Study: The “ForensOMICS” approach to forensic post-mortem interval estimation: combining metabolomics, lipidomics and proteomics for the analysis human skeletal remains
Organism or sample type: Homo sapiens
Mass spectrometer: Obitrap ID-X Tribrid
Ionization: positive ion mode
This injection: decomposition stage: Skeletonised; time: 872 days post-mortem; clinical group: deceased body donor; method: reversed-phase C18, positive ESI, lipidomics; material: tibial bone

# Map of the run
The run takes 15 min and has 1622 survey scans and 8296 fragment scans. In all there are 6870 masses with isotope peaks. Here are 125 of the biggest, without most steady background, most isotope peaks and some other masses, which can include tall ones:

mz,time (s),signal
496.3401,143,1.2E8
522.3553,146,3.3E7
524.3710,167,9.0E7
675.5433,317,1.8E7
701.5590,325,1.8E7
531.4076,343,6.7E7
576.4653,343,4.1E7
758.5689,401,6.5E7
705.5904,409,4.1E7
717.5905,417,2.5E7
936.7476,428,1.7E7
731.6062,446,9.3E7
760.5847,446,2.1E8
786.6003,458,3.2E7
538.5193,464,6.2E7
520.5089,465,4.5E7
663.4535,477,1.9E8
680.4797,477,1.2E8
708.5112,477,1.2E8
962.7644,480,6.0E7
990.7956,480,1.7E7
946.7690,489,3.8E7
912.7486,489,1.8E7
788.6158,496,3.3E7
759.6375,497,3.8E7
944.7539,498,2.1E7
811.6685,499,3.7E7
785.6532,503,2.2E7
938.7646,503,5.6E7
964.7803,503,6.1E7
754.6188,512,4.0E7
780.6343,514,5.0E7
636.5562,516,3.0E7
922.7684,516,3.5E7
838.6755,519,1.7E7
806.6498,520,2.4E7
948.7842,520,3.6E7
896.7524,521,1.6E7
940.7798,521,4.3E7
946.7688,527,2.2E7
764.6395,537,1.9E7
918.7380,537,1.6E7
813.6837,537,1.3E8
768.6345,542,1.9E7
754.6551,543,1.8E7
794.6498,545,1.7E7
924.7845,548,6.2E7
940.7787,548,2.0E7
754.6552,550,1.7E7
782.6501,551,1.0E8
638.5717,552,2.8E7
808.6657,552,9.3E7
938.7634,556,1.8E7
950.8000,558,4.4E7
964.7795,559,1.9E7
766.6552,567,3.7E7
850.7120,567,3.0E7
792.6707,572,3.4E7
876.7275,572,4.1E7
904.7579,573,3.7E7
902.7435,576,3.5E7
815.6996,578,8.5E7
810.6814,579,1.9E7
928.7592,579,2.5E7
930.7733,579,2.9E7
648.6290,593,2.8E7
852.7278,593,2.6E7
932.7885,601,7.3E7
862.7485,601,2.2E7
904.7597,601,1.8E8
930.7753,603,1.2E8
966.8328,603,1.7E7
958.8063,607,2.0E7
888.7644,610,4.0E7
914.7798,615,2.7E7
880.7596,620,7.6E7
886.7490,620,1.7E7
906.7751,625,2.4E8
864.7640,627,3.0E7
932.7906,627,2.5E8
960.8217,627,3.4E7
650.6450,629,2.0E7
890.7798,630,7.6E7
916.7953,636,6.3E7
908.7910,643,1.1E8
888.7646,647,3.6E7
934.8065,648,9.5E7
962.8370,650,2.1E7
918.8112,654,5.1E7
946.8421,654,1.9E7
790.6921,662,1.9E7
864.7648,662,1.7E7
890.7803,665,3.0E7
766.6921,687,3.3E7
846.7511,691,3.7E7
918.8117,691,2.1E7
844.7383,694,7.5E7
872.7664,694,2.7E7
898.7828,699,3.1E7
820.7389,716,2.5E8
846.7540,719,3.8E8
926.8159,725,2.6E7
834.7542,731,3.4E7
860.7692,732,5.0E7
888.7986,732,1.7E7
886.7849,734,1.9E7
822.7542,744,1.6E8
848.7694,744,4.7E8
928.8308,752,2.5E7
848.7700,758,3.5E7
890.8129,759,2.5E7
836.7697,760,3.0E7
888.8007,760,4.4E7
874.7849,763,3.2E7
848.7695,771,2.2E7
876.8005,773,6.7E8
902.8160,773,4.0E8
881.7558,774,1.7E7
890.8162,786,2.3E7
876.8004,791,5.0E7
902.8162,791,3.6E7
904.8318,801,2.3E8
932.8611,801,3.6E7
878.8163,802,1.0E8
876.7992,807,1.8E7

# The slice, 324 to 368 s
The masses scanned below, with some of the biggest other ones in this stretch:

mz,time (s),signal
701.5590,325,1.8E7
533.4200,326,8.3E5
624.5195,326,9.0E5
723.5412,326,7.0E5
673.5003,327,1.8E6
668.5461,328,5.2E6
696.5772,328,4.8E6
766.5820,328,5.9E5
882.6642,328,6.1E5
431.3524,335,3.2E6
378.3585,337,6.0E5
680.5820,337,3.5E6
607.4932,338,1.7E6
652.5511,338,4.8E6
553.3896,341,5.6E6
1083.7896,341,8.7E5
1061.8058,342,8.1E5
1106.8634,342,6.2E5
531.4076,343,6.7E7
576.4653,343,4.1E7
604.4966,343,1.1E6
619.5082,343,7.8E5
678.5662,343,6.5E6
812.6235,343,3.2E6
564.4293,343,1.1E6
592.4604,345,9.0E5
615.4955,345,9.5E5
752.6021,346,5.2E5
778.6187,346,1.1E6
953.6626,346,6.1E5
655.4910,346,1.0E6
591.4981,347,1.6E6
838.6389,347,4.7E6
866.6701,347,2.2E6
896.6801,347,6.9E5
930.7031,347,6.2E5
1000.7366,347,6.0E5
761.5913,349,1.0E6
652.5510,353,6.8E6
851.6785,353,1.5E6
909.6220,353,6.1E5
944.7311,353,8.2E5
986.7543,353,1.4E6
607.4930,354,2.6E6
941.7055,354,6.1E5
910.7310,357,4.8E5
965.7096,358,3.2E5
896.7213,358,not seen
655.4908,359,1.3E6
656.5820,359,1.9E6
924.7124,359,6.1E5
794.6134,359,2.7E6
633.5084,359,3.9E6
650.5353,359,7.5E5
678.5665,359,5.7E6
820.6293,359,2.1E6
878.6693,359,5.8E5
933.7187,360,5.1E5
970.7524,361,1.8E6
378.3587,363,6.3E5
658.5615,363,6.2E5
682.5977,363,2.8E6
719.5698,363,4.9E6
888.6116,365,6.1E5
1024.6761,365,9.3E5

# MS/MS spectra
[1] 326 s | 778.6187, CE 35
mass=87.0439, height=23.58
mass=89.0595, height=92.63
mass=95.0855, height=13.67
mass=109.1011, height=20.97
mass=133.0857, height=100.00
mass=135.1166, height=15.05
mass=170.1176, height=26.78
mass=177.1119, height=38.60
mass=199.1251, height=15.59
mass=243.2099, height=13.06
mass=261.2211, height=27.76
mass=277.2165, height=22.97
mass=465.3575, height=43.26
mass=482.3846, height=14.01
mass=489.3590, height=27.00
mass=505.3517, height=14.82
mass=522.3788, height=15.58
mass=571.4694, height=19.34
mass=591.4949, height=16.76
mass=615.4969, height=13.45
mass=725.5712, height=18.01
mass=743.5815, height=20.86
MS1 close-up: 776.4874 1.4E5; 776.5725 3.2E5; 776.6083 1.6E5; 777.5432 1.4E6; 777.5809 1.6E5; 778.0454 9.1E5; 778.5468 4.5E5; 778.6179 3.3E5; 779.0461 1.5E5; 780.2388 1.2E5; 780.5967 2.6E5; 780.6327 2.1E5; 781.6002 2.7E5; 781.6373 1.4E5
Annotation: Best ion formula, uncertain: C46H84NO8+. Another ion of the same compound would help confirm this. Estimated probability 0.59. The spectrum may be mixed.
Peak assignments: 87.0439 C4H7O2+; 95.0855 C7H11+; 109.1011 C8H13+; 170.1176 C9H16NO2+; 243.2099 C18H27+; 261.2211 C18H29O+; 277.2165 C18H29O2+; 465.3575 C28H49O5+; 482.3846 C28H52NO5+; 505.3517 C30H49O6+; 522.3788 C30H52NO6+; 571.4694 C37H63O4+; 591.4949 C37H67O5+; 615.4969 C39H67O5+; 725.5712 C46H77O6+; 743.5815 C46H79O7+

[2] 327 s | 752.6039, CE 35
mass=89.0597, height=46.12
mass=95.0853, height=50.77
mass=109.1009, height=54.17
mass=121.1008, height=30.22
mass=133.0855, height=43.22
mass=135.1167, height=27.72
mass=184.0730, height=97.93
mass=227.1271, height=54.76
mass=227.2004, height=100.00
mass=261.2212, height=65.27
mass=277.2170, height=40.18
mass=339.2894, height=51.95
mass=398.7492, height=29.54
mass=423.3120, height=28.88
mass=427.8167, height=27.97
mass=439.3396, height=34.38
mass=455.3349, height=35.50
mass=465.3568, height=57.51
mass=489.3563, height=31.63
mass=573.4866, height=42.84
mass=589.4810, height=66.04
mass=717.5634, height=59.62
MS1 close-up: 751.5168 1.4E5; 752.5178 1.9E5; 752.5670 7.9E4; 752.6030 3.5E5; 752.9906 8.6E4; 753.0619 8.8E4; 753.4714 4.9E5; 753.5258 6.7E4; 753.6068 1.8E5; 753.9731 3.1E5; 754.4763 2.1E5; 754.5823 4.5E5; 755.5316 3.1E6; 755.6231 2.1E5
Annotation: Losses from the precursor: H2O + NH3 to 717.5634. By mass alone: 109.1009 C8H13+, 95.0853 C7H11+, 89.0597 C4H9O2+. Often a marker: 89.0597 (polyethylene glycol unit); isomers are possible. No formula scored well. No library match. The spectrum may be mixed.

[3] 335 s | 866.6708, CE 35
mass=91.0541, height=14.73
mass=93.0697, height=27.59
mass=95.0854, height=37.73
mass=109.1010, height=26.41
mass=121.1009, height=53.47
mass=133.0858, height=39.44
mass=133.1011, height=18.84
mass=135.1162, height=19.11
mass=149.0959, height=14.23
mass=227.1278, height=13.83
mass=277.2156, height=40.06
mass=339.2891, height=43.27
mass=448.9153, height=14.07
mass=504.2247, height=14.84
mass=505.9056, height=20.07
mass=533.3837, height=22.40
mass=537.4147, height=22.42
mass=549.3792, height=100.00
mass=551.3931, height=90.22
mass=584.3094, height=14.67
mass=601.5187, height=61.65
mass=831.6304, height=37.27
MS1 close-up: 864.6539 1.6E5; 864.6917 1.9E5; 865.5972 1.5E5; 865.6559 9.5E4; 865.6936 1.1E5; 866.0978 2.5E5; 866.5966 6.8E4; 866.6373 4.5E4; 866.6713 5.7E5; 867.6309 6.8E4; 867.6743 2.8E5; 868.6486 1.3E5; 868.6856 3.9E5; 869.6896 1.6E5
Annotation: Losses from the precursor: H2O + NH3 to 831.6304. By mass alone: 149.0959 C10H13O+, 109.1010 C8H13+, 95.0854 C7H11+, 93.0697 C7H9+, 91.0541 C7H7+. No formula scored well. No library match.

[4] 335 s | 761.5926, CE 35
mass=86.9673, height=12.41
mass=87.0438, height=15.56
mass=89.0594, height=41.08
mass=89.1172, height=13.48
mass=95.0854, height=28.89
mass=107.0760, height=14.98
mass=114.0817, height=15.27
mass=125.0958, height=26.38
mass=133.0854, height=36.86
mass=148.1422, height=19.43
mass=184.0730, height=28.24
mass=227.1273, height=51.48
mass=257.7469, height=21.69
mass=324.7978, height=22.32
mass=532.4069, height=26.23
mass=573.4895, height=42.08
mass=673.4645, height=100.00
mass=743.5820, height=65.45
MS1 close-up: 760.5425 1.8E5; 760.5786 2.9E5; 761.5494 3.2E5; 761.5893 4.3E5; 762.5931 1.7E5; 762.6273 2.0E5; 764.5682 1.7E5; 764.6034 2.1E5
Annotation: Losses from the precursor: H2O to 743.5820. By mass alone: 125.0958 C8H13O+, 95.0854 C7H11+, 89.0594 C4H9O2+, 87.0438 C4H7O2+. Often a marker: 89.0594 (polyethylene glycol unit); isomers are possible. No formula scored well. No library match.

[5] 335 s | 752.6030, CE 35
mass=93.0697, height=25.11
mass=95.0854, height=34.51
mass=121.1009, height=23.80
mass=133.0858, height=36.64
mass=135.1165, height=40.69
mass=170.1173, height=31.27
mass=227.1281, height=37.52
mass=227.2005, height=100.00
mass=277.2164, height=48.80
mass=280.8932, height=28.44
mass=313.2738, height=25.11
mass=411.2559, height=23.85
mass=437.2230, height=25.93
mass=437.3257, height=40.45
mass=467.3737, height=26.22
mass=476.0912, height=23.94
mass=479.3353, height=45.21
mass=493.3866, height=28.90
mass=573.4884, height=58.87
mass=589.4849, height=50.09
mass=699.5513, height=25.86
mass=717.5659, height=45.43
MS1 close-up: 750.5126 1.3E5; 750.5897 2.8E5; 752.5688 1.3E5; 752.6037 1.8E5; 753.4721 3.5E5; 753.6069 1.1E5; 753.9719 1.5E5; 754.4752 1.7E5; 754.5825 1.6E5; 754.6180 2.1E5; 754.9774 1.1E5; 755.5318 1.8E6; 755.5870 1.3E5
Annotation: Best ion formula, uncertain: C44H82NO8+. Estimated probability 0.52.
Peak assignments: 93.0697 C7H9+; 95.0854 C7H11+; 170.1173 C9H16NO2+; 227.1281 C12H19O4+; 227.2005 C14H27O2+; 277.2164 C18H29O2+; 313.2738 C19H37O3+; 437.3257 C26H45O5+; 467.3737 C28H51O5+; 479.3353 C28H47O6+; 493.3866 C30H53O5+; 573.4884 C37H65O4+; 699.5513 C44H75O6+; 717.5659 C44H77O7+

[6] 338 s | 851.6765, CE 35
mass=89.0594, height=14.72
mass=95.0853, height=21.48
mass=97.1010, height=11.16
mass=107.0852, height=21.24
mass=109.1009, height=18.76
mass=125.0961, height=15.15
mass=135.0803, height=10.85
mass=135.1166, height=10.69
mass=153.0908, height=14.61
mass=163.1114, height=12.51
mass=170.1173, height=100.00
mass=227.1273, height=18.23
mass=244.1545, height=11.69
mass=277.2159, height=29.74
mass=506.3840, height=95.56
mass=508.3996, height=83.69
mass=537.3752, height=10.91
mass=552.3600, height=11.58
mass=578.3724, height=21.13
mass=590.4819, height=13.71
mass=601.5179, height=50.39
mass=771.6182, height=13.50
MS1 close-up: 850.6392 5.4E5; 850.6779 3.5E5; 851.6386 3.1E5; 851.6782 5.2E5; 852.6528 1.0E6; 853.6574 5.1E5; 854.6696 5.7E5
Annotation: By mass alone: 170.1173 C9H16NO2+, 163.1114 C11H15O+, 135.0803 C9H11O+, 125.0961 C8H13O+, 109.1009 C8H13+, 107.0852 C8H11+, 97.1010 C7H13+, 95.0853 C7H11+, 89.0594 C4H9O2+. No formula scored well. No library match.

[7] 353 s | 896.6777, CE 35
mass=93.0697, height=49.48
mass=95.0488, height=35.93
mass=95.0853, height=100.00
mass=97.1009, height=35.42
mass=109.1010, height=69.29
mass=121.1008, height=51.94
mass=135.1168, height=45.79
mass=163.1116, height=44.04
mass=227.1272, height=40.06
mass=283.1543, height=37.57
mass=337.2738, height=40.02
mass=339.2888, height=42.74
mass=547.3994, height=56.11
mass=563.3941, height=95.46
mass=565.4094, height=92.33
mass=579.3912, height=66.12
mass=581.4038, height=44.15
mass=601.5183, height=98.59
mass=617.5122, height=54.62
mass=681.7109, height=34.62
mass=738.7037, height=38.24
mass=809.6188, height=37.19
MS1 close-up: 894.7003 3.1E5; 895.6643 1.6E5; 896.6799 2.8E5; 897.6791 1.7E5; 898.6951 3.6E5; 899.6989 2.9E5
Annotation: By mass alone: 163.1116 C11H15O+, 109.1010 C8H13+, 97.1009 C7H13+, 95.0853 C7H11+, 95.0488 C6H7O+, 93.0697 C7H9+. No formula scored well. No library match.

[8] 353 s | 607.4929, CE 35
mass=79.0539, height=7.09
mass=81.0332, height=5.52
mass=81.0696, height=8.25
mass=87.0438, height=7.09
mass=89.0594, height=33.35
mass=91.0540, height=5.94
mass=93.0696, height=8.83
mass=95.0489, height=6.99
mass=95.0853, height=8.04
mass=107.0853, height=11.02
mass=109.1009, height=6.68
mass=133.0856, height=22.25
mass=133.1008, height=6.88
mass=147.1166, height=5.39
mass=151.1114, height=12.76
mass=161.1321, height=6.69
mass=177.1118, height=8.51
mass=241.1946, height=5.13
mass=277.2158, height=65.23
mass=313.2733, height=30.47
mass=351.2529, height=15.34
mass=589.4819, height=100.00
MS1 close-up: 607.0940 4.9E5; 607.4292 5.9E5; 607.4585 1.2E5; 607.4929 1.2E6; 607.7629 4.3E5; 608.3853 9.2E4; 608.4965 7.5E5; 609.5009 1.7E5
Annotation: Best ion formula, uncertain: C37H67O6+. The spectrum may be mixed.
Peak assignments: 79.0539 C6H7+; 81.0332 C5H5O+; 81.0696 C6H9+; 87.0438 C4H7O2+; 91.0540 C7H7+; 93.0696 C7H9+; 95.0489 C6H7O+; 95.0853 C7H11+; 107.0853 C8H11+; 109.1009 C8H13+; 147.1166 C11H15+; 151.1114 C10H15O+; 161.1321 C12H17+; 241.1946 C18H25+; 277.2158 C18H29O2+; 313.2733 C19H37O3+; 351.2529 C21H35O4+; 589.4819 C37H65O5+

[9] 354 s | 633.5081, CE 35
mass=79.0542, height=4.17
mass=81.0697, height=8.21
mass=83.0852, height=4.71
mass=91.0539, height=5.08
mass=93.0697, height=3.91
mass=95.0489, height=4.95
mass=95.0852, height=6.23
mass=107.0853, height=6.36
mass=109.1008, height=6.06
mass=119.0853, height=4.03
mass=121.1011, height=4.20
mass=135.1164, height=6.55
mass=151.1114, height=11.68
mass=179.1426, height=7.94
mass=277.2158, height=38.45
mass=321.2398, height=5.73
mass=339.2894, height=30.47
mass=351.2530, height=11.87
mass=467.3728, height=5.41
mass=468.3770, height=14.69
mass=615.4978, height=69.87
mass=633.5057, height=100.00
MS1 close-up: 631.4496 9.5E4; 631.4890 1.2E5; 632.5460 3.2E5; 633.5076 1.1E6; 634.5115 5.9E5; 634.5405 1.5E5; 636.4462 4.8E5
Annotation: Composition C39H69O6+; not identified further. Estimated probability 0.99. Likely class: Glycerolipids.
Peak assignments: 79.0542 C6H7+; 81.0697 C6H9+; 83.0852 C6H11+; 91.0539 C7H7+; 93.0697 C7H9+; 95.0489 C6H7O+; 95.0852 C7H11+; 107.0853 C8H11+; 109.1008 C8H13+; 119.0853 C9H11+; 151.1114 C10H15O+; 179.1426 C12H19O+; 277.2158 C18H29O2+; 339.2894 C21H39O3+; 351.2530 C21H35O4+; 467.3728 C28H51O5+; 615.4978 C39H67O5+; 633.5057 precursor

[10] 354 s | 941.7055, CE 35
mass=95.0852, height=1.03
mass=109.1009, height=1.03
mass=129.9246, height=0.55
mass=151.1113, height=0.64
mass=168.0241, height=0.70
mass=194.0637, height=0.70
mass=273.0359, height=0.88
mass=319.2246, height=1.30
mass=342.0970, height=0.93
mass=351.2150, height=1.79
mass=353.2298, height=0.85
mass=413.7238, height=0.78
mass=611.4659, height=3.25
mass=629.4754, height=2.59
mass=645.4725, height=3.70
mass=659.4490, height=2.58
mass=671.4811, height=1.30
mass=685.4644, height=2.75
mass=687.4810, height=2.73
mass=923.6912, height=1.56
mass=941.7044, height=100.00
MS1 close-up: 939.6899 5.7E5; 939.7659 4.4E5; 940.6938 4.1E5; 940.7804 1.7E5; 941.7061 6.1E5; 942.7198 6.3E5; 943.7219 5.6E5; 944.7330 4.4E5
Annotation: Losses from the precursor: H2O to 923.6912. By mass alone: 151.1113 C10H15O+, 109.1009 C8H13+, 95.0852 C7H11+. No formula scored well. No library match.

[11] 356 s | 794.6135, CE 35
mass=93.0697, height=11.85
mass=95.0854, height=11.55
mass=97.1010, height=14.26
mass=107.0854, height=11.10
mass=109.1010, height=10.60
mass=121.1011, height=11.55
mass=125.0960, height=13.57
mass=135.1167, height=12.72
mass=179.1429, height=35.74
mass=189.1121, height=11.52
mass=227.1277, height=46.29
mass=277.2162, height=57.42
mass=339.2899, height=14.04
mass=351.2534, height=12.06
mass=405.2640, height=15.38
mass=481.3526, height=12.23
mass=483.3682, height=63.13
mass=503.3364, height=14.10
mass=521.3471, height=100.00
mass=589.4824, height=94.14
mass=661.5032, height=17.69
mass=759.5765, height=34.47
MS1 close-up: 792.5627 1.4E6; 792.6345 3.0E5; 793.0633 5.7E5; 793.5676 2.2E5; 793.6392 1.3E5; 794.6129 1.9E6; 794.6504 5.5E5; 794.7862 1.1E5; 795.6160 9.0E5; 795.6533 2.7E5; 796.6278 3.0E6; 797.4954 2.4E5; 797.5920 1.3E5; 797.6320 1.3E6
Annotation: Losses from the precursor: H2O + NH3 to 759.5765. By mass alone: 125.0960 C8H13O+, 109.1010 C8H13+, 107.0854 C8H11+, 97.1010 C7H13+, 95.0854 C7H11+, 93.0697 C7H9+. No formula scored well. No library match.

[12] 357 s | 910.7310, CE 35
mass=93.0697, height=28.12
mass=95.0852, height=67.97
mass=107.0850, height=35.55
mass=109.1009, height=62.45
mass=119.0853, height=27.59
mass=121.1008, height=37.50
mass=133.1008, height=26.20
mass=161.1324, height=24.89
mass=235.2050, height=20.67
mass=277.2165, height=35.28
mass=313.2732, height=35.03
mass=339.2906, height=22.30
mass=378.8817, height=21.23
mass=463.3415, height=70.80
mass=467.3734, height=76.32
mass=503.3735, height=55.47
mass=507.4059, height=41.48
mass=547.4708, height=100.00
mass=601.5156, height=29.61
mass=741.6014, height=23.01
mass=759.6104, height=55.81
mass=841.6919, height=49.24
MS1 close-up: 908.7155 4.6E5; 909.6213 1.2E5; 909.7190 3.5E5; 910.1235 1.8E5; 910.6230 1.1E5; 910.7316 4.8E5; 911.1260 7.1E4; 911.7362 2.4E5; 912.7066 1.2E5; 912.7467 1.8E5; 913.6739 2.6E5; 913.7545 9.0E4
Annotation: By mass alone: 161.1324 C12H17+, 119.0853 C9H11+, 109.1009 C8H13+, 107.0850 C8H11+, 95.0852 C7H11+, 93.0697 C7H9+. No formula scored well. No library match.

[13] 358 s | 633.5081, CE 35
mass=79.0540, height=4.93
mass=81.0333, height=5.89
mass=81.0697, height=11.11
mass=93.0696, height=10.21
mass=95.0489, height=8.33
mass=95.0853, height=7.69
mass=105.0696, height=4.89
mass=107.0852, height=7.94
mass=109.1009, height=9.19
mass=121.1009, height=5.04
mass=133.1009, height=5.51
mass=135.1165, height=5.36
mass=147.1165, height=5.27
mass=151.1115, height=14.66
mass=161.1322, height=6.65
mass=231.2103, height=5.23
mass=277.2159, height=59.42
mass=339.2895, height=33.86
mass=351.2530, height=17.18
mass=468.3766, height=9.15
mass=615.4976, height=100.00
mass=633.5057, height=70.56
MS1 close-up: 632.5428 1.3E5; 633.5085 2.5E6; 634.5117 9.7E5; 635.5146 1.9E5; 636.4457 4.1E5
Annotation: Composition C39H69O6+; not identified further. Estimated probability 0.99. Likely class: Glycerolipids.
Peak assignments: 79.0540 C6H7+; 81.0333 C5H5O+; 81.0697 C6H9+; 93.0696 C7H9+; 95.0489 C6H7O+; 95.0853 C7H11+; 105.0696 C8H9+; 107.0852 C8H11+; 109.1009 C8H13+; 147.1165 C11H15+; 151.1115 C10H15O+; 161.1322 C12H17+; 231.2103 C17H27+; 277.2159 C18H29O2+; 339.2895 C21H39O3+; 351.2530 C21H35O4+; 615.4976 C39H67O5+; 633.5057 precursor

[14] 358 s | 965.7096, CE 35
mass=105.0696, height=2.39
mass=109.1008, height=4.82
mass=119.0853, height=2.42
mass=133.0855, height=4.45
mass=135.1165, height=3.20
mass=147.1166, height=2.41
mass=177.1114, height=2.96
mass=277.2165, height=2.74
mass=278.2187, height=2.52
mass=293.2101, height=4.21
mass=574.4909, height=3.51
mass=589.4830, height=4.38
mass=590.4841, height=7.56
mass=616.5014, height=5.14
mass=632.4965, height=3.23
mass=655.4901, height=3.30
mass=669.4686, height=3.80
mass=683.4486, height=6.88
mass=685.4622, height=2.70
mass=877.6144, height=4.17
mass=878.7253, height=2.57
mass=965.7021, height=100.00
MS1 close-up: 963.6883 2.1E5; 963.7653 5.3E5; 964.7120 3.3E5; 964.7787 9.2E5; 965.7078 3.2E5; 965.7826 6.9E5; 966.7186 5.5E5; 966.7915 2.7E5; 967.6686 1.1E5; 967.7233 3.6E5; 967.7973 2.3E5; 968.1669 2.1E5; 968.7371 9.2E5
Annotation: By mass alone: 147.1166 C11H15+, 119.0853 C9H11+, 109.1008 C8H13+, 105.0696 C8H9+. No formula scored well. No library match. The spectrum may be mixed.

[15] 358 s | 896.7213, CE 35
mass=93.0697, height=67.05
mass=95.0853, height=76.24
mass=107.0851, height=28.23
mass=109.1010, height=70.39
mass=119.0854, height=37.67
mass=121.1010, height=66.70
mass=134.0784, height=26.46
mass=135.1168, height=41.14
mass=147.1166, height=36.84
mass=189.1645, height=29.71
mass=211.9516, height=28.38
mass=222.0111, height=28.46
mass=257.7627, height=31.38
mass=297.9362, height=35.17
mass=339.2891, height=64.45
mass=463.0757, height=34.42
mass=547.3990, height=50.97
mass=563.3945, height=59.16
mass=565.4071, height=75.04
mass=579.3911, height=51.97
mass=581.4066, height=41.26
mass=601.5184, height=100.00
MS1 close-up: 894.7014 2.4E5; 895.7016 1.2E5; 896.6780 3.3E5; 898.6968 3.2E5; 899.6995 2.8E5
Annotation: By mass alone: 147.1166 C11H15+, 119.0854 C9H11+, 109.1010 C8H13+, 107.0851 C8H11+, 95.0853 C7H11+, 93.0697 C7H9+. No formula scored well. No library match.

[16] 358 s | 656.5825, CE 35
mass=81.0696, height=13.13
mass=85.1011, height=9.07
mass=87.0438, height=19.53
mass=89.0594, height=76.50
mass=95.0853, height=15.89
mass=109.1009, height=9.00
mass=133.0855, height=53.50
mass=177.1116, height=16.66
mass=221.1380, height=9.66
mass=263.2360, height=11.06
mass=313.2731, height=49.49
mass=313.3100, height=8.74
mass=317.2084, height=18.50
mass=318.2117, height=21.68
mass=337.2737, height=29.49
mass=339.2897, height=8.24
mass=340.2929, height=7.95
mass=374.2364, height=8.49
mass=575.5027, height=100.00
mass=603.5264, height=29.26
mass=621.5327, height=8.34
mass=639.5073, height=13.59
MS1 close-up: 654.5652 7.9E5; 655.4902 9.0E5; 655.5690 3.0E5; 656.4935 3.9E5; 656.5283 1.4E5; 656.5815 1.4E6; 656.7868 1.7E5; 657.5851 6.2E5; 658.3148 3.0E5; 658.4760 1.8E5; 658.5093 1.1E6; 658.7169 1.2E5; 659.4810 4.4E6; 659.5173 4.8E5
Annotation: Best ion formula, uncertain: C39H78NO6+. Estimated probability 0.64.
Peak assignments: 81.0696 C6H9+; 85.1011 C6H13+; 87.0438 C4H7O2+; 95.0853 C7H11+; 109.1009 C8H13+; 263.2360 C18H31O+; 313.2731 C19H37O3+; 313.3100 C20H41O2+; 337.2737 C21H37O3+; 339.2897 C21H39O3+; 575.5027 C37H67O4+

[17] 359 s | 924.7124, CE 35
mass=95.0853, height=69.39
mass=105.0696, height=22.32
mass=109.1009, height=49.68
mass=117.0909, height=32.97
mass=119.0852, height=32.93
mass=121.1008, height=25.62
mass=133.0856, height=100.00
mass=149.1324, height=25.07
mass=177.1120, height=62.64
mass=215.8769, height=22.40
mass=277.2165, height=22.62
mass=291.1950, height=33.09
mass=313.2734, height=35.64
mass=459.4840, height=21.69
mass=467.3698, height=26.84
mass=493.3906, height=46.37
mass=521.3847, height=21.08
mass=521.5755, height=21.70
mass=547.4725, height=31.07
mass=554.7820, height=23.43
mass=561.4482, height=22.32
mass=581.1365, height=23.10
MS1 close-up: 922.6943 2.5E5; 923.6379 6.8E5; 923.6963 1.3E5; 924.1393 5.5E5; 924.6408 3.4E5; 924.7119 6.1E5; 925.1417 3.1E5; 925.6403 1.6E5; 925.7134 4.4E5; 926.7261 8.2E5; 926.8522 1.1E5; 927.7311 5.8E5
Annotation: By mass alone: 149.1324 C11H17+, 119.0852 C9H11+, 117.0909 C6H13O2+, 109.1009 C8H13+, 105.0696 C8H9+, 95.0853 C7H11+. No formula scored well. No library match. The spectrum may be mixed.

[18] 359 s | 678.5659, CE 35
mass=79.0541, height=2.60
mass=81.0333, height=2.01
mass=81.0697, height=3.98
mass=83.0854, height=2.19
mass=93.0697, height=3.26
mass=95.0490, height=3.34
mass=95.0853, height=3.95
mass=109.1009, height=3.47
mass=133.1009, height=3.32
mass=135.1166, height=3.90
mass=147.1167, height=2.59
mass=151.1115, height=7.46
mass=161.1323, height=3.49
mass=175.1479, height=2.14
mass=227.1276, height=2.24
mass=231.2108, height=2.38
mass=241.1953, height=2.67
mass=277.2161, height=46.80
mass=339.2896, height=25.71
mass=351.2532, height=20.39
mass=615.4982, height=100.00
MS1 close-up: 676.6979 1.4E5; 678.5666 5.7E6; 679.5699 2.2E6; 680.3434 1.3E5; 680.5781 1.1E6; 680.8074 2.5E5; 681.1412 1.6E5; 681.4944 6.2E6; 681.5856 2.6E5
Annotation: Likely formula C41H72O6 ([M+NH4]+, ion C41H76NO6+). Estimated probability 0.97. Likely class: Glycerolipids.
Peak assignments: 151.1115 C10H15O+; 277.2161 C18H29O2+; 339.2896 C21H39O3+; 351.2532 C21H35O4+; 615.4982 C39H67O5+

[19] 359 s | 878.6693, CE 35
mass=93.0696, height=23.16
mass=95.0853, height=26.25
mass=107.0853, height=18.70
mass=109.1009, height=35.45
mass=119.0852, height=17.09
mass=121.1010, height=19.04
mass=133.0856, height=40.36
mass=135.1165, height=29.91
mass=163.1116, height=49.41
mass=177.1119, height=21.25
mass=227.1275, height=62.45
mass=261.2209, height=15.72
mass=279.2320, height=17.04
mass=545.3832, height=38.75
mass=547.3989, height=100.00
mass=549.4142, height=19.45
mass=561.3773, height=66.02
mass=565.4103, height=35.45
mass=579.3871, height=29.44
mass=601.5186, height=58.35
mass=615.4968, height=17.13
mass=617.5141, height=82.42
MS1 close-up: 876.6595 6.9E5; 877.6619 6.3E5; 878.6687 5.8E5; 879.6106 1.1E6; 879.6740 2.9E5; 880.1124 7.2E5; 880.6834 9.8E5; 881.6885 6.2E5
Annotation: By mass alone: 163.1116 C11H15O+, 119.0852 C9H11+, 109.1009 C8H13+, 107.0853 C8H11+, 95.0853 C7H11+, 93.0696 C7H9+. No formula scored well. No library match.

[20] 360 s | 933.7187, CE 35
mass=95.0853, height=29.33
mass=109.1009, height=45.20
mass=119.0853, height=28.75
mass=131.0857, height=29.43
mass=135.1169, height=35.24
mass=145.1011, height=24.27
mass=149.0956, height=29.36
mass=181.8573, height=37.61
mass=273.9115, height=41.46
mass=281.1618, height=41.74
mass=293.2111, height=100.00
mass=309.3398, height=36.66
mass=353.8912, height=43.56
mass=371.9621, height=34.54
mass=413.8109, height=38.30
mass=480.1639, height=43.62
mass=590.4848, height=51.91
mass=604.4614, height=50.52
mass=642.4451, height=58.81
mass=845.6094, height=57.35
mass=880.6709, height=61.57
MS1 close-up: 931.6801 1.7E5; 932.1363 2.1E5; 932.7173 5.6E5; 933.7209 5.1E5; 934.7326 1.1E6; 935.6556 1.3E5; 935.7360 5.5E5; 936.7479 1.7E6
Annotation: By mass alone: 145.1011 C11H13+, 131.0857 C10H11+, 119.0853 C9H11+, 109.1009 C8H13+, 95.0853 C7H11+. No formula scored well. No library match.

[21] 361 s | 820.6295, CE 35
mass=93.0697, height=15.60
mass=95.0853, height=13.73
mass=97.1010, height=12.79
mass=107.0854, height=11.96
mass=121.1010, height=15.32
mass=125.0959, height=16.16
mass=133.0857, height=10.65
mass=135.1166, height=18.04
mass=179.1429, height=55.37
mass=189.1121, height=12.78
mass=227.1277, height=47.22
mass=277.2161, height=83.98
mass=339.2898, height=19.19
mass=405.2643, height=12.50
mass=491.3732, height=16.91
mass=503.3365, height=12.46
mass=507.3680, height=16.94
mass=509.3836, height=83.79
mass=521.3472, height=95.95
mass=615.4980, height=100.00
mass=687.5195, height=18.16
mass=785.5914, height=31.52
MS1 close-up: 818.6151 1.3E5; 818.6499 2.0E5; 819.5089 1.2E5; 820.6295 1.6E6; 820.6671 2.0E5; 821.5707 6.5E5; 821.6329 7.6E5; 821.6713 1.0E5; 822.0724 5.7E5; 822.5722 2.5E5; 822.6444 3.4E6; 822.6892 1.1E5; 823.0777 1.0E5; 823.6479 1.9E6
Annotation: Losses from the precursor: H2O + NH3 to 785.5914. By mass alone: 125.0959 C8H13O+, 107.0854 C8H11+, 97.1010 C7H13+, 95.0853 C7H11+, 93.0697 C7H9+. No formula scored well. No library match.

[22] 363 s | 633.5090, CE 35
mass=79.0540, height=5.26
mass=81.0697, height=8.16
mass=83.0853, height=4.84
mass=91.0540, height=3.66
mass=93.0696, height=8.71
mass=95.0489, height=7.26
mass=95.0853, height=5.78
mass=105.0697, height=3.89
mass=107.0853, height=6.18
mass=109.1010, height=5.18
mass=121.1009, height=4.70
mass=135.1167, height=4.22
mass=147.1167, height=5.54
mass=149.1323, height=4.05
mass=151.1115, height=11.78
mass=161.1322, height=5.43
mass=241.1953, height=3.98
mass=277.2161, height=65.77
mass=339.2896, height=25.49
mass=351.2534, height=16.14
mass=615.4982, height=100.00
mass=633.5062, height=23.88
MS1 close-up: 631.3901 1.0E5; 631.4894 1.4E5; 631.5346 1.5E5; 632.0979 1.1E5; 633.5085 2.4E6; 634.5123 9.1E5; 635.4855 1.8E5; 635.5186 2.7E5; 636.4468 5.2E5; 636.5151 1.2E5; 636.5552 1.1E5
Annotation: Composition C39H69O6+; not identified further. Estimated probability 0.99. Likely class: Glycerolipids.
Peak assignments: 79.0540 C6H7+; 81.0697 C6H9+; 83.0853 C6H11+; 93.0696 C7H9+; 95.0489 C6H7O+; 95.0853 C7H11+; 107.0853 C8H11+; 109.1010 C8H13+; 147.1167 C11H15+; 149.1323 C11H17+; 151.1115 C10H15O+; 161.1322 C12H17+; 277.2161 C18H29O2+; 339.2896 C21H39O3+; 351.2534 C21H35O4+; 615.4982 C39H67O5+; 633.5062 precursor

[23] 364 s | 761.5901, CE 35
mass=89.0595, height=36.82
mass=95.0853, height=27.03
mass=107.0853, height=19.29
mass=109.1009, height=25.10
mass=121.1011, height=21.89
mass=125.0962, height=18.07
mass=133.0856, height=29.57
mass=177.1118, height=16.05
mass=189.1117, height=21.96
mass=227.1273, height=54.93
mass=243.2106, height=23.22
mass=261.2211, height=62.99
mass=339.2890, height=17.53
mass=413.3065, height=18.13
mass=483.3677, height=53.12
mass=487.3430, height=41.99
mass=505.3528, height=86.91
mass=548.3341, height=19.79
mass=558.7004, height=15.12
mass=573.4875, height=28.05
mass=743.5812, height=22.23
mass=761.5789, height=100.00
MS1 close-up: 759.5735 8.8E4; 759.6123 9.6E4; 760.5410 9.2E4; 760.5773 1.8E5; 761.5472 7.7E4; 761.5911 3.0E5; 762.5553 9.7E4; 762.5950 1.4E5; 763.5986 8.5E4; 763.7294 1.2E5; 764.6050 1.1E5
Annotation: By mass alone: 125.0962 C8H13O+, 109.1009 C8H13+, 107.0853 C8H11+, 95.0853 C7H11+, 89.0595 C4H9O2+. Often a marker: 89.0595 (polyethylene glycol unit); isomers are possible. No formula scored well. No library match.

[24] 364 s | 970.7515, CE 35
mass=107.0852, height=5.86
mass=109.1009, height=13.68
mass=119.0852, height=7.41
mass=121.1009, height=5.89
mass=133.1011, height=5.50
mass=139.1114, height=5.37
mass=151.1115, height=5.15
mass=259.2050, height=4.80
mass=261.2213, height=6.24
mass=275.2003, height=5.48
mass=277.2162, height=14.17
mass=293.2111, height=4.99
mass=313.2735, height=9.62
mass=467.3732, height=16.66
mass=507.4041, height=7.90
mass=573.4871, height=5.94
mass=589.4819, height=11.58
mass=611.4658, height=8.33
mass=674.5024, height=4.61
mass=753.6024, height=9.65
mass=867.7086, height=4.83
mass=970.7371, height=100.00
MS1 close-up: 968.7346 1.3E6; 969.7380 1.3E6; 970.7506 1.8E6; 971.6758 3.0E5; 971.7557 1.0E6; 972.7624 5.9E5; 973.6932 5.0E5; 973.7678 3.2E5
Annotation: By mass alone: 151.1115 C10H15O+, 139.1114 C9H15O+, 119.0852 C9H11+, 109.1009 C8H13+, 107.0852 C8H11+. No formula scored well. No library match.

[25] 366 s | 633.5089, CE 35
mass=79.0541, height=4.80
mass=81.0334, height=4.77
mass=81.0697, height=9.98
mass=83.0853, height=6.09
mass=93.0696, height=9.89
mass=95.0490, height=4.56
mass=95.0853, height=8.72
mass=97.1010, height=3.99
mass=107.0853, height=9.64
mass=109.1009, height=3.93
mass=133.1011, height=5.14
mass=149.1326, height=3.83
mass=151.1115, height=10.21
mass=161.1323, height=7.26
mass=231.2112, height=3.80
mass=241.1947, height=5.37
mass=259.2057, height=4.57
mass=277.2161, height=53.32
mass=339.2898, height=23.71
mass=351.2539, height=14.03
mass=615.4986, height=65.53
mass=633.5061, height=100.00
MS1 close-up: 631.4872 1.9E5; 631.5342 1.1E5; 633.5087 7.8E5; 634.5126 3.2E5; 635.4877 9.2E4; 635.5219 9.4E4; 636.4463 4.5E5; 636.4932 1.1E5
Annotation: Composition C39H69O6+; not identified further. Estimated probability 0.99. Likely class: Glycerolipids.
Peak assignments: 79.0541 C6H7+; 81.0334 C5H5O+; 81.0697 C6H9+; 83.0853 C6H11+; 93.0696 C7H9+; 95.0490 C6H7O+; 95.0853 C7H11+; 97.1010 C7H13+; 107.0853 C8H11+; 109.1009 C8H13+; 149.1326 C11H17+; 151.1115 C10H15O+; 161.1323 C12H17+; 231.2112 C17H27+; 241.1947 C18H25+; 259.2057 C18H27O+; 277.2161 C18H29O2+; 339.2898 C21H39O3+; 351.2539 C21H35O4+; 615.4986 C39H67O5+; 633.5061 precursor

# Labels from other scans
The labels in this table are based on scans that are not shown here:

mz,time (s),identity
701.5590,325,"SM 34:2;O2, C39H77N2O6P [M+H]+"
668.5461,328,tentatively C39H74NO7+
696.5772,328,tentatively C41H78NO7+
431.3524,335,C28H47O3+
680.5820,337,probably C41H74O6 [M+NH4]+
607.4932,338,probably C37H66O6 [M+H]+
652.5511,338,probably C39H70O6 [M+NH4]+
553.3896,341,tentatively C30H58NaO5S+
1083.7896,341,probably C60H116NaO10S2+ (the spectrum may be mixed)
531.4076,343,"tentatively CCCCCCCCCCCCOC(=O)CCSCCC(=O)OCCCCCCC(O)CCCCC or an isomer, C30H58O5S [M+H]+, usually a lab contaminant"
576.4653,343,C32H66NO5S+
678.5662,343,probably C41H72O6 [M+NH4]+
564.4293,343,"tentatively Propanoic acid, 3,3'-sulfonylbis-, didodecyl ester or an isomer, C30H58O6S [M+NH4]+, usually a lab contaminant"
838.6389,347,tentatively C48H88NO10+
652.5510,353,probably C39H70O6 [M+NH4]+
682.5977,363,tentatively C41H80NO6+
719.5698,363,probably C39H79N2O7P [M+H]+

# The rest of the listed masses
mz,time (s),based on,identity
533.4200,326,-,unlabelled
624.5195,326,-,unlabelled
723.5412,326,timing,probably [M+Na]+ of the molecule that gives 701.5590 (SM 34:2;O2)
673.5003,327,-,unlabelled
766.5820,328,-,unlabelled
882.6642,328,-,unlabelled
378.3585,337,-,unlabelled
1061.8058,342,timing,"probably [2M+H]+ of the molecule that gives 531.4076 (tentatively CCCCCCCCCCCCOC(=O)CCSCCC(=O)OCCCCCCC(O)CCCCC or an isomer), usually a lab contaminant"
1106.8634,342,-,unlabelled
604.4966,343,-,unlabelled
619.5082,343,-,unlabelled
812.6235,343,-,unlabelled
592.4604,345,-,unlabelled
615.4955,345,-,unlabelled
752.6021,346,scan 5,tentatively C44H82NO8+
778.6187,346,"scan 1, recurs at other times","tentatively C46H84NO8+ (the spectrum may be mixed) (perhaps background, or a peak's tail)"
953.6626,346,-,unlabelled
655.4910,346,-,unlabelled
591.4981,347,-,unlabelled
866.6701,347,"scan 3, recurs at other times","unlabelled (perhaps background, or a peak's tail)"
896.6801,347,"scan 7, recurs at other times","unlabelled (perhaps background, or a peak's tail)"
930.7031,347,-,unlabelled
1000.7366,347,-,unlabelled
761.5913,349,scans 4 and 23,unlabelled
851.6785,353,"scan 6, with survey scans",probably an isotope peak of 850.6754
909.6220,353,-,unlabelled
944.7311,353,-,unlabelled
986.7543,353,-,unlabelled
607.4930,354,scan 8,tentatively C37H67O6+ (the spectrum may be mixed)
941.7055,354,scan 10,unlabelled
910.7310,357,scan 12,unlabelled
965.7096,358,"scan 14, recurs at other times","unlabelled (perhaps background, or a peak's tail)"
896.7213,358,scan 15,unlabelled
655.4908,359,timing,probably [M+Na]+ of the molecule that gives 633.5084 (C39H68O6)
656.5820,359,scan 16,tentatively C39H78NO6+
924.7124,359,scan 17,unlabelled
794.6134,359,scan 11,unlabelled
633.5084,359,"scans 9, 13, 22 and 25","C39H69O6+, which with 655.4908 and 650.5353 fits [M+H]+ of C39H68O6"
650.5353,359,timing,probably [M+NH4]+ of the molecule that gives 633.5084 (C39H68O6)
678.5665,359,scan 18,probably C41H72O6 [M+NH4]+
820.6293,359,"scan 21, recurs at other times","unlabelled (perhaps background, or a peak's tail)"
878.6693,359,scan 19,unlabelled
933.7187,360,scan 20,unlabelled
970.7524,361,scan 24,unlabelled
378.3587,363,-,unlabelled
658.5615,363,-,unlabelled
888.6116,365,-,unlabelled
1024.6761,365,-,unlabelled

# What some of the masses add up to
- At 325 s, 2 masses probably come from one molecule, SM 34:2;O2 (C39H77N2O6P): 701.5590 [M+H]+ and 723.5412 [M+Na]+.
- At 343 s, 2 masses probably come from one molecule, tentatively CCCCCCCCCCCCOC(=O)CCSCCC(=O)OCCCCCCC(O)CCCCC or an isomer (C30H58O5S), usually a lab contaminant: 531.4076 [M+H]+ and 1061.8058 [2M+H]+.
- At 359 s, 3 masses probably come from one molecule, C39H68O6: 633.5084 [M+H]+, 655.4908 [M+Na]+ and 650.5353 [M+NH4]+.